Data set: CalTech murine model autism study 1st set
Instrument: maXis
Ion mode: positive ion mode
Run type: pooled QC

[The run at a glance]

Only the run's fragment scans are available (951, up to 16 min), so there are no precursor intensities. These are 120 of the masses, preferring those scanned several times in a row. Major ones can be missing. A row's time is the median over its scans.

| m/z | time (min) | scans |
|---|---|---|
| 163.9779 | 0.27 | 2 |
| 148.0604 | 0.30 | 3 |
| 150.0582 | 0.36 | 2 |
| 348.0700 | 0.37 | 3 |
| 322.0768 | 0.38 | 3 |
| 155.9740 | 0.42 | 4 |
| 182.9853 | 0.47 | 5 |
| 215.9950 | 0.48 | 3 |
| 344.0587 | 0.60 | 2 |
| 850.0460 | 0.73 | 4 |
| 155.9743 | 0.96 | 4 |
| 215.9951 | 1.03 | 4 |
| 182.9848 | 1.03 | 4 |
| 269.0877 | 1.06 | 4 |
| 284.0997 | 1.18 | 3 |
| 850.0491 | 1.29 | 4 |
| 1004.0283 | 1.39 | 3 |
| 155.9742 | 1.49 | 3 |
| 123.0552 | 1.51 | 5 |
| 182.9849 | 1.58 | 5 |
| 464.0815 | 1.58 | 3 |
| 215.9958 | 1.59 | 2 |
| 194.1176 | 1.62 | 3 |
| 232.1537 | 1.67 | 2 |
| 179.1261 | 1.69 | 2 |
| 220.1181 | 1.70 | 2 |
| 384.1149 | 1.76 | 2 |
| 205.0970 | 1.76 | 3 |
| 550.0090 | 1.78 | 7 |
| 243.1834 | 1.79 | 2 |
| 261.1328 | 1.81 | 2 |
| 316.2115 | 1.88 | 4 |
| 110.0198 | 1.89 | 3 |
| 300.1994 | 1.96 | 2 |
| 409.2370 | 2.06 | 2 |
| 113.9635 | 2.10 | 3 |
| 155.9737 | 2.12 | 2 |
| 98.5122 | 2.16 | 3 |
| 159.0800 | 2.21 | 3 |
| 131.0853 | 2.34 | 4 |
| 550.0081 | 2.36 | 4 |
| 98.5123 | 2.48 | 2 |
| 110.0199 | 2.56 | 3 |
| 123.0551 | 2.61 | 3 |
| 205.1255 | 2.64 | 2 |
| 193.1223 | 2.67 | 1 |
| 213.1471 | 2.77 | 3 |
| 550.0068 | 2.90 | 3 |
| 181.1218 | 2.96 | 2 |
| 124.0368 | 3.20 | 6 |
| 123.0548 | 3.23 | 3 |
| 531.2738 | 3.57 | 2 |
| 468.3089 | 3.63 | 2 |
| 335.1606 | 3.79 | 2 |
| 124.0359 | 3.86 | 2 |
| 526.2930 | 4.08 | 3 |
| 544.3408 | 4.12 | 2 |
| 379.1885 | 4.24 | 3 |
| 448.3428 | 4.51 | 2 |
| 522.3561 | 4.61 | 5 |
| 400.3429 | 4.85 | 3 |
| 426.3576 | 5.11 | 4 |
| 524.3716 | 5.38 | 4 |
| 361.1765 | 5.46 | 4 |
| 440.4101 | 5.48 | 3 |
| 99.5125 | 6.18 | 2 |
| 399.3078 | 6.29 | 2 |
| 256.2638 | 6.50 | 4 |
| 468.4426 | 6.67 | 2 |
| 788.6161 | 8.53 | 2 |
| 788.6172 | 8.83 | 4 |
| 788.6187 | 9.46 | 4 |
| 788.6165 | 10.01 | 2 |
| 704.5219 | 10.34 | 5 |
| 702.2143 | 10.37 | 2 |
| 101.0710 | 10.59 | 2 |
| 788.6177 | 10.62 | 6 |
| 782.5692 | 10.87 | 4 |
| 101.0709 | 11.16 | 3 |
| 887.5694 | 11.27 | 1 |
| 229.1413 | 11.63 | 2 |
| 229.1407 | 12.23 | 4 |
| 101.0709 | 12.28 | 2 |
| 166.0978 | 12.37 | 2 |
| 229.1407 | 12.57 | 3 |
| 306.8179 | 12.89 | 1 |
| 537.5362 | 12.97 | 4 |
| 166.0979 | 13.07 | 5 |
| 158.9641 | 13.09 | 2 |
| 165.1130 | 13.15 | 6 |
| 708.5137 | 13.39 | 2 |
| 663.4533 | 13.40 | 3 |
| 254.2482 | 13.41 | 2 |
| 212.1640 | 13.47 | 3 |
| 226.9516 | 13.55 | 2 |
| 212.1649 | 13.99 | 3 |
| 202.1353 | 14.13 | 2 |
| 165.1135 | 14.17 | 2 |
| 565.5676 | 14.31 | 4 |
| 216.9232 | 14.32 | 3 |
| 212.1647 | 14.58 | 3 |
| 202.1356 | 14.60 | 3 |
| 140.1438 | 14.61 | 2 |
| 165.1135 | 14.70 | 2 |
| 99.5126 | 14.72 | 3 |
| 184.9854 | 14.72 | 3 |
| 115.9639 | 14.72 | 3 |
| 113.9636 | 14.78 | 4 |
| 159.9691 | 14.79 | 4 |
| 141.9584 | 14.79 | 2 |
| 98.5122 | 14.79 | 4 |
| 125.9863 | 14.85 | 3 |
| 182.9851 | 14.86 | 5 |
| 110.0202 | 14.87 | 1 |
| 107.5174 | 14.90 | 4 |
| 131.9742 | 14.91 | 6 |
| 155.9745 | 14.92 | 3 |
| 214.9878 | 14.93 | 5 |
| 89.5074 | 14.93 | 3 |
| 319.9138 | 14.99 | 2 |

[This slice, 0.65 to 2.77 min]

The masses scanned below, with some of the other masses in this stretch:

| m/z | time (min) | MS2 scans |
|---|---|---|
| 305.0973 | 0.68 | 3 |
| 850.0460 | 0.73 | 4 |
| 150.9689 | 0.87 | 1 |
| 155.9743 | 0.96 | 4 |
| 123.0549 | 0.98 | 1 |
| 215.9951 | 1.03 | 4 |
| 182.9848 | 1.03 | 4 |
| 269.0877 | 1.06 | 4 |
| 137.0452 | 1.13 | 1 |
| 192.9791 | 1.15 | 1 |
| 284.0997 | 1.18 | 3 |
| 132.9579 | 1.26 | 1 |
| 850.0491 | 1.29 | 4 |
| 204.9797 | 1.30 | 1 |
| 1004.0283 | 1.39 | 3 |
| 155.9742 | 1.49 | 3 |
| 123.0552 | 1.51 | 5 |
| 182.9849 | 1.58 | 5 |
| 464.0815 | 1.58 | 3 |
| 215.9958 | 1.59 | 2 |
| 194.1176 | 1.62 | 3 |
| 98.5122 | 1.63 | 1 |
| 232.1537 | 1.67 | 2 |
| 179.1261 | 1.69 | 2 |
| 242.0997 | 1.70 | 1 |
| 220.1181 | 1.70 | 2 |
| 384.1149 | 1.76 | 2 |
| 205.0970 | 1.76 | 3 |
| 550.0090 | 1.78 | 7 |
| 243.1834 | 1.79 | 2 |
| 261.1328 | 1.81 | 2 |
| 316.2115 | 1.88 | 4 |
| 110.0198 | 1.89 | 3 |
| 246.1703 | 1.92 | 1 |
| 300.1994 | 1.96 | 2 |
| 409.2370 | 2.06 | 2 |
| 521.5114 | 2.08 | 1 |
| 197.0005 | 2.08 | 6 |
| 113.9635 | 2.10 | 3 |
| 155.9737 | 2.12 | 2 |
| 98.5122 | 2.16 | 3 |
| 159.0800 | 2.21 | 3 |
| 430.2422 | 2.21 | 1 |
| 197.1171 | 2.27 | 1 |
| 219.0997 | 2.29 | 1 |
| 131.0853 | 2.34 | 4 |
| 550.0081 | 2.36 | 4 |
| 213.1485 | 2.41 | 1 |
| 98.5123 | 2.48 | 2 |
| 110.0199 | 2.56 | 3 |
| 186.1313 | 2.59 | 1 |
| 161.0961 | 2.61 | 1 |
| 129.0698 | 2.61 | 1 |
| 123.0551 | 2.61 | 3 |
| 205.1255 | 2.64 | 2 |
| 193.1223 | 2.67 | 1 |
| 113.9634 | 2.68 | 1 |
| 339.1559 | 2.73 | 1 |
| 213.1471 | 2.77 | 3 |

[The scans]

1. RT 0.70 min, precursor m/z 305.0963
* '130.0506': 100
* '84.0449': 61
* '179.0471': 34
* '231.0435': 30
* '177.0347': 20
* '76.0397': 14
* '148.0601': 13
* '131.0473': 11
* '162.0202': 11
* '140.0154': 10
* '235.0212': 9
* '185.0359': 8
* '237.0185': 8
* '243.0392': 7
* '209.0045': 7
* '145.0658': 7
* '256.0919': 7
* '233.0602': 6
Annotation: Ion C11H17N2O8+, likely [M+H]+ of C11H16N2O8; structure open. Confidence 0.86.
Possible structures for C11H16N2O8 [M+H]+ (probability):
- spaglumic acid, CC(=O)NC(CC(=O)O)C(=O)NC(CCC(=O)O)C(=O)O: 13%
- CC(=O)NC(CC(=O)NC(CCC(=O)O)C(=O)O)C(=O)O: 8%
- something else: 79%
Fragment ions:
- 76.0397: C2H6NO2+
- 84.0449: C4H6NO+
- 130.0506: C5H8NO3+
- 148.0601: C5H10NO4+
- 209.0045: C4H5N2O8+ (loss of C7H12)

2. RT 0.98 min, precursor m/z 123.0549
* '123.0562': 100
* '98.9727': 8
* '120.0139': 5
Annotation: Best ion formula, uncertain: C6H7N2O+. A better scan would help confirm this.

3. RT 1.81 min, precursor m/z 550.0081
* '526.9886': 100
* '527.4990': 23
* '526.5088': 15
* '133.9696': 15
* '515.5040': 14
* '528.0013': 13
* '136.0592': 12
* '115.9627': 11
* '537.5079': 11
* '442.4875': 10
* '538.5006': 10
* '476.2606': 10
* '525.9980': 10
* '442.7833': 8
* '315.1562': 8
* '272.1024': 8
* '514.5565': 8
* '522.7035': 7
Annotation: Unknown.

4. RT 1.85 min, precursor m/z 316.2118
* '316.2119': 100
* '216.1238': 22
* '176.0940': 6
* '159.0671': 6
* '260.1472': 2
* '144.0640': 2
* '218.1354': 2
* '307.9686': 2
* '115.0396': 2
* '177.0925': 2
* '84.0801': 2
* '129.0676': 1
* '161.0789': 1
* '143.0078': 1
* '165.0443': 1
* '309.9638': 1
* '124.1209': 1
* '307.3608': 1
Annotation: Ion C16H30NO5+, likely [M+H]+ of C16H29NO5; structure open. Confidence 0.82. Class: Fatty Acyls.
Possible structures for C16H29NO5 [M+H]+ (probability):
- COC(=O)CCC(=O)OCCN1C(C)(C)CC(O)CC1(C)C: 44%
- C=C(CC(=O)OC)OOCCN1C(C)(C)CC(O)CC1(C)C: 18%
- something else: 38%
Fragment ions:
- 84.0801: C5H10N+
- 115.0396: C5H7O3+
- 144.0640: C6H10NO3+
- 159.0671: C10H9NO+•
- 216.1238: C10H18NO4+
- 260.1472: C12H22NO5+ (loss of C4H8)
- 316.2119: C16H30NO5+ (precursor)

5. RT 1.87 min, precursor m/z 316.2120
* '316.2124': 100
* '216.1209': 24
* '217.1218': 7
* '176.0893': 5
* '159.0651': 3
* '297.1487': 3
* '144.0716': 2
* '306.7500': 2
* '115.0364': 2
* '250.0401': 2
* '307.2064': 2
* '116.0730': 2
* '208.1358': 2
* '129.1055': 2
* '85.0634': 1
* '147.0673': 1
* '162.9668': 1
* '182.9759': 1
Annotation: Ion C16H30NO5+, likely [M+H]+ of C16H29NO5; structure open. Confidence 0.80.
Possible structures for C16H29NO5 [M+H]+ (probability):
- COC(=O)CCC(=O)OCCN1C(C)(C)CC(O)CC1(C)C: 41%
- C=C(CC(=O)OC)OOCCN1C(C)(C)CC(O)CC1(C)C: 18%
- something else: 41%
Fragment ions:
- 85.0634: C5H9O+
- 159.0651: C7H11O4+
- 216.1209: C10H18NO4+
- 316.2124: C16H30NO5+ (precursor)

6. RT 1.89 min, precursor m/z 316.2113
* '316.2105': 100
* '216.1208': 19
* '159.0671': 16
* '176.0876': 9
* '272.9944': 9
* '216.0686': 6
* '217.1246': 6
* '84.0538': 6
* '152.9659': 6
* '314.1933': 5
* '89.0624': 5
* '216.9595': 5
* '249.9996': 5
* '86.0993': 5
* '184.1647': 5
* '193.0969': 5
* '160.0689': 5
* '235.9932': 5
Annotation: Best ion formula, uncertain: C16H30NO5+. A better scan would help confirm this.

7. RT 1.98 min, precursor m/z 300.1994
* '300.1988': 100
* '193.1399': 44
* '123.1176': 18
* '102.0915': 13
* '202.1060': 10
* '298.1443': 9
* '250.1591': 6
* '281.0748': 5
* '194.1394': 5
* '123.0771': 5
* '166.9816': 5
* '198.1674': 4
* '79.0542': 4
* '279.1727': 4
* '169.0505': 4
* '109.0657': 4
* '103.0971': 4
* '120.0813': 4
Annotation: No confident match or formula.

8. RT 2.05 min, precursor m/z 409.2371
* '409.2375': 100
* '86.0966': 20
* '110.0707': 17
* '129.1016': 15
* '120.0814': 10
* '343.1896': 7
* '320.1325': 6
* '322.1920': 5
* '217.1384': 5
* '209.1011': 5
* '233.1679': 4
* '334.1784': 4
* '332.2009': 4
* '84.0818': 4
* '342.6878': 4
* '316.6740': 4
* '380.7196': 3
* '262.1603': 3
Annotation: Unassigned.

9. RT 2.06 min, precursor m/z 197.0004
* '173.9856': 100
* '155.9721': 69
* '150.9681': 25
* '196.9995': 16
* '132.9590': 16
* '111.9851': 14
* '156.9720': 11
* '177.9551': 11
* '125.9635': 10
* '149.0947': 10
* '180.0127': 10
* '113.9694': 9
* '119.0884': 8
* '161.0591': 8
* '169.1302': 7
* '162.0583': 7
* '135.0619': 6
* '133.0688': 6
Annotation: Likely inorganic or metal-containing ion. Confidence 0.80.

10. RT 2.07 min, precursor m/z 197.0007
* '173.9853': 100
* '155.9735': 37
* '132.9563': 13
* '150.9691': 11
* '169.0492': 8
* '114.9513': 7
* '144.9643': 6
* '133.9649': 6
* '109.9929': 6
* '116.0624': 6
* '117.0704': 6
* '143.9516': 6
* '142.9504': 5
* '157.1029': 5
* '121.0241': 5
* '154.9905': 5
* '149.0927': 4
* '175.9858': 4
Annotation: Likely inorganic or metal-containing ion. Confidence 0.80.

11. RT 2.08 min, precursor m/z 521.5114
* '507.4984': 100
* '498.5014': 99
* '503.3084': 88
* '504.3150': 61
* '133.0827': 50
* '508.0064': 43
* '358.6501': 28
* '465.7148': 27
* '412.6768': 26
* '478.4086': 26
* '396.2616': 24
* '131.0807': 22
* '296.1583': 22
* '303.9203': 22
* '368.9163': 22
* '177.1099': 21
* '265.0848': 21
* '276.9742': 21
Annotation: Unassigned.

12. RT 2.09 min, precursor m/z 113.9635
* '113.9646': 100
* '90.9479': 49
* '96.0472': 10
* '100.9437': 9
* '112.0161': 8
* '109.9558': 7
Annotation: Probably not a sample metabolite as such: iron adduct ion, FeC2H4NO+. A better scan would help confirm this. Confidence 0.90.

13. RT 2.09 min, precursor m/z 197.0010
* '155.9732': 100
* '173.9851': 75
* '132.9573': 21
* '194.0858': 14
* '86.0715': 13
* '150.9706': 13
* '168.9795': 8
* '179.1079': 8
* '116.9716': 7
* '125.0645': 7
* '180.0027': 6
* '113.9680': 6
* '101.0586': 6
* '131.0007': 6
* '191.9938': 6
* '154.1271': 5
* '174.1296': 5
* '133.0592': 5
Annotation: Likely inorganic or metal-containing ion. Confidence 0.80.

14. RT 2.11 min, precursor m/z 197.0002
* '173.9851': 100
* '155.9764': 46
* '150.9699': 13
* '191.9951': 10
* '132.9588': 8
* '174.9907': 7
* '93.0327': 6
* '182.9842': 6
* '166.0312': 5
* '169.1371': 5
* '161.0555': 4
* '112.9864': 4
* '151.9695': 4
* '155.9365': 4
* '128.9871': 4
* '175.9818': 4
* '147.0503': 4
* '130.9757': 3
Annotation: Likely inorganic or metal-containing ion. Confidence 0.80.

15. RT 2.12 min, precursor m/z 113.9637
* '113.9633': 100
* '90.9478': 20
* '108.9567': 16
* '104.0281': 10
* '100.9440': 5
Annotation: Probably not a sample metabolite as such: iron adduct ion, FeC2H4NO+. A better scan would help confirm this. Confidence 0.94.

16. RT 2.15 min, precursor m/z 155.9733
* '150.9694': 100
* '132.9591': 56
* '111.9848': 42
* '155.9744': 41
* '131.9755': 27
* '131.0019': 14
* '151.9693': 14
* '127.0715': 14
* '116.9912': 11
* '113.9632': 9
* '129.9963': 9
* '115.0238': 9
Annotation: Likely inorganic or metal-containing ion. Confidence 0.80.

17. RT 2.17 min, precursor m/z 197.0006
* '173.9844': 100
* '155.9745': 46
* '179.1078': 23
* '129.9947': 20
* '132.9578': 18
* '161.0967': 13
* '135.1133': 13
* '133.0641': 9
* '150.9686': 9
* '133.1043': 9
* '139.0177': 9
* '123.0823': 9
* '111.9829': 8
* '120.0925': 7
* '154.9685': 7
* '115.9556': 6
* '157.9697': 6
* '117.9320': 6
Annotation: Likely inorganic or metal-containing ion. Confidence 0.80.

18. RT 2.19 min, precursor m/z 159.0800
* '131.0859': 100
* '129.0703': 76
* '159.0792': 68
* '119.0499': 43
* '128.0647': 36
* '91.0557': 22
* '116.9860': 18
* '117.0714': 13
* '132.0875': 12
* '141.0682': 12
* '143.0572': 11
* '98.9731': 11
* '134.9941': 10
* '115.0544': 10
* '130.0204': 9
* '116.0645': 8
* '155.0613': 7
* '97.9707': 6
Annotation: The ion is C11H11O+. A better scan would help confirm this. Confidence 0.98.
Fragment ions:
- 115.0544: C9H7+ (loss of C2H4O)
- 129.0703: C10H9+ (loss of CH2O)
- 131.0859: C10H11+ (loss of CO)
- 141.0682: C11H9+ (loss of H2O)
- 159.0792: C11H11O+ (precursor)

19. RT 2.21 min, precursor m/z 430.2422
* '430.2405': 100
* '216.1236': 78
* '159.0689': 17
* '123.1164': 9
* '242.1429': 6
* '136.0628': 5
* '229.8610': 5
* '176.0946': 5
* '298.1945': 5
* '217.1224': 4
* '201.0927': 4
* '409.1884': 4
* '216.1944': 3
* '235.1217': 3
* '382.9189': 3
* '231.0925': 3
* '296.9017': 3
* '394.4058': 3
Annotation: Best ion formula, uncertain: C21H36NO8+. A better scan would help confirm this. Confidence 0.78.
Fragment ions:
- 123.1164: C9H15+
- 216.1236: C10H18NO4+
- 216.1944: C12H26NO2+
- 217.1224: C14H17O2+
- 430.2405: C21H36NO8+ (precursor)

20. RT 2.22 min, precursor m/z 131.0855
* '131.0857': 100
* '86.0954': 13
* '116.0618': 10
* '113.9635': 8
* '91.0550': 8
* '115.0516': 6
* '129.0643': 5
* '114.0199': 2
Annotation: No annotation.

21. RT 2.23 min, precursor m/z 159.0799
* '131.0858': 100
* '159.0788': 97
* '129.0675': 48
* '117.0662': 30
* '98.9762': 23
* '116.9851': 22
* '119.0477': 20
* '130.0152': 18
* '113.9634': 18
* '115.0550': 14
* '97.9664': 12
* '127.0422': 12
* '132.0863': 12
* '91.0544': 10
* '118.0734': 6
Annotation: The ion is C11H11O+. A better scan would help confirm this.

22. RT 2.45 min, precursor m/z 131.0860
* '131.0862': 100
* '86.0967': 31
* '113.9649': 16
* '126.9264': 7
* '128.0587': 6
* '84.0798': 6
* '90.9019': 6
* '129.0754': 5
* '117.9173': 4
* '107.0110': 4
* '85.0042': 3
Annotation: No annotation.

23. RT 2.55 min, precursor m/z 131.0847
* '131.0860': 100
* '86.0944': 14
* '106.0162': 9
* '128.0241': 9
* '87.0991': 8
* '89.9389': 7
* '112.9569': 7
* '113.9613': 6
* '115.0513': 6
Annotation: Best ion formula, uncertain: C10H11+. A better scan would help confirm this.

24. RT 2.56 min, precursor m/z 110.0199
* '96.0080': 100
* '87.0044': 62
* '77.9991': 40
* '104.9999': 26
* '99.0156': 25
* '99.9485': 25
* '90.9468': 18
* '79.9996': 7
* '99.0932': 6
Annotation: Likely inorganic or metal-containing ion. Confidence 0.92.

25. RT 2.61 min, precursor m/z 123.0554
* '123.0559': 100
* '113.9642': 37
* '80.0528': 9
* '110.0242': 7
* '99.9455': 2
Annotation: Best ion formula, uncertain: C6H7N2O+.

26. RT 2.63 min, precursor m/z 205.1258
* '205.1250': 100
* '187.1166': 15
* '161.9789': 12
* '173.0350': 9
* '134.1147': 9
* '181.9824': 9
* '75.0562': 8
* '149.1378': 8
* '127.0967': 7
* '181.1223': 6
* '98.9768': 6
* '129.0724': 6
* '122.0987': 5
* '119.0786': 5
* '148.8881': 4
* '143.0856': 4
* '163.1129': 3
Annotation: Best ion formula, uncertain: C10H21O2S+. A better scan would help confirm this.

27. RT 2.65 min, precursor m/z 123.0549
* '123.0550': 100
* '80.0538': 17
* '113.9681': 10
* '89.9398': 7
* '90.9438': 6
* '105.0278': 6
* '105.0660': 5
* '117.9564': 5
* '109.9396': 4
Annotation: Best ion formula, uncertain: C6H7N2O+.

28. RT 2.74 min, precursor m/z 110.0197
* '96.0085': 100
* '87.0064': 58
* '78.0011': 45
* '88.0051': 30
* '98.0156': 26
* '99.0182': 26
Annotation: Likely inorganic or metal-containing ion. Confidence 0.81.

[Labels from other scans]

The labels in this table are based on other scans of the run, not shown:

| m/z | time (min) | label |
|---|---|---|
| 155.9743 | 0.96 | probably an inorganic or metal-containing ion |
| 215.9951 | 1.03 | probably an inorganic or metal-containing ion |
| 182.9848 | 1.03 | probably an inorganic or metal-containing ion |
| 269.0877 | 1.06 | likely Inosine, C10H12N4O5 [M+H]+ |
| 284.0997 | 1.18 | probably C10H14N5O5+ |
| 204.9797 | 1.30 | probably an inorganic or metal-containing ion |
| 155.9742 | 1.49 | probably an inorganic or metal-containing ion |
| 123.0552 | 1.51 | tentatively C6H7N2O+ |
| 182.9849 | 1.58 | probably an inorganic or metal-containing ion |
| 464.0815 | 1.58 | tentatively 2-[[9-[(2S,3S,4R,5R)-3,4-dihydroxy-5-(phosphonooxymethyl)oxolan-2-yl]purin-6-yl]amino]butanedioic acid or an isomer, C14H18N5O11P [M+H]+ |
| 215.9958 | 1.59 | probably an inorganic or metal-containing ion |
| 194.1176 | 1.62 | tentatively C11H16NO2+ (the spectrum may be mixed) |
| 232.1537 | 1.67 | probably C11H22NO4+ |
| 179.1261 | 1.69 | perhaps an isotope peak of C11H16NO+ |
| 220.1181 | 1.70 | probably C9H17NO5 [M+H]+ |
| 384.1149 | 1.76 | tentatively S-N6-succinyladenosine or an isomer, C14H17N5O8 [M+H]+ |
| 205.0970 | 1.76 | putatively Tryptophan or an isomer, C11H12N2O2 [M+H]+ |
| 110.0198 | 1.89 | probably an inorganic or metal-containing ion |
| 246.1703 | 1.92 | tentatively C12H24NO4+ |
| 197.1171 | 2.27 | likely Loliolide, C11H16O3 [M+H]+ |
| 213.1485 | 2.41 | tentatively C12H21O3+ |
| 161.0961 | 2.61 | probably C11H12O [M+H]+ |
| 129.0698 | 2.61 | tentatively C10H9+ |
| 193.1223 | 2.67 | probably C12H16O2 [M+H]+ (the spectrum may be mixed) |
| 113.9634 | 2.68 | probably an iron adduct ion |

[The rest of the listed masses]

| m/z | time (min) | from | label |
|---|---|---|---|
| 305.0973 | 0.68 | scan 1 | probably C11H16N2O8 [M+H]+ |
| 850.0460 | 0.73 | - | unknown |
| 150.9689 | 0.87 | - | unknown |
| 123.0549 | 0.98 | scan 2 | tentatively C6H7N2O+ |
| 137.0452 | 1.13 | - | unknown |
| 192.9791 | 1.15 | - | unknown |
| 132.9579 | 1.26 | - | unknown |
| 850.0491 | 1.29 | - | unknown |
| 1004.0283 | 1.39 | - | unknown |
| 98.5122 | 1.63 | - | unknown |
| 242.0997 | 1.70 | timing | probably [M+Na]+ of the molecule that gives 220.1181 (C9H17NO5) |
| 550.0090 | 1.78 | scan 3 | unknown |
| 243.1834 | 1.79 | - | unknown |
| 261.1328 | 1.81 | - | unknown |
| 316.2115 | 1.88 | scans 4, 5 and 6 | probably C16H29NO5 [M+H]+ |
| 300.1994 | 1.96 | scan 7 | unknown |
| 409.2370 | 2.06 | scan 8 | unknown |
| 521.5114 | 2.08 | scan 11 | unknown |
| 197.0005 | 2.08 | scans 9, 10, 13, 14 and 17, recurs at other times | probably an inorganic or metal-containing ion (perhaps background, or a peak's tail) |
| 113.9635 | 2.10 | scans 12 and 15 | probably an iron adduct ion |
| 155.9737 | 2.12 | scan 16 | probably an inorganic or metal-containing ion |
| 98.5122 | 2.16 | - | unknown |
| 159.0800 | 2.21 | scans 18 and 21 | probably C11H11O+ |
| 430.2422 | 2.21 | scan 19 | tentatively C21H36NO8+ |
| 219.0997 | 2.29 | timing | probably [M+Na]+ of the molecule that gives 197.1171 (likely Loliolide) |
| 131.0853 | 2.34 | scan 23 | tentatively C10H11+ |
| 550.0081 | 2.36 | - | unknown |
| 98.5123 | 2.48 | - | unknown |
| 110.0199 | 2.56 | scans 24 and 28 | probably an inorganic or metal-containing ion |
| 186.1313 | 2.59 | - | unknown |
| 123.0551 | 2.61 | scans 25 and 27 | tentatively C6H7N2O+ |
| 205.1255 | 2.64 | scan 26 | tentatively C10H21O2S+ |
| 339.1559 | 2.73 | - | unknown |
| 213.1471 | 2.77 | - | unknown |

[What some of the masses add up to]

- At 1.70 min, 2 masses probably come from one molecule, C9H17NO5: 220.1181 [M+H]+ and 242.0997 [M+Na]+.
- At 2.27 min, 2 masses probably come from one molecule, likely Loliolide (C11H16O3): 197.1171 [M+H]+ and 219.0997 [M+Na]+.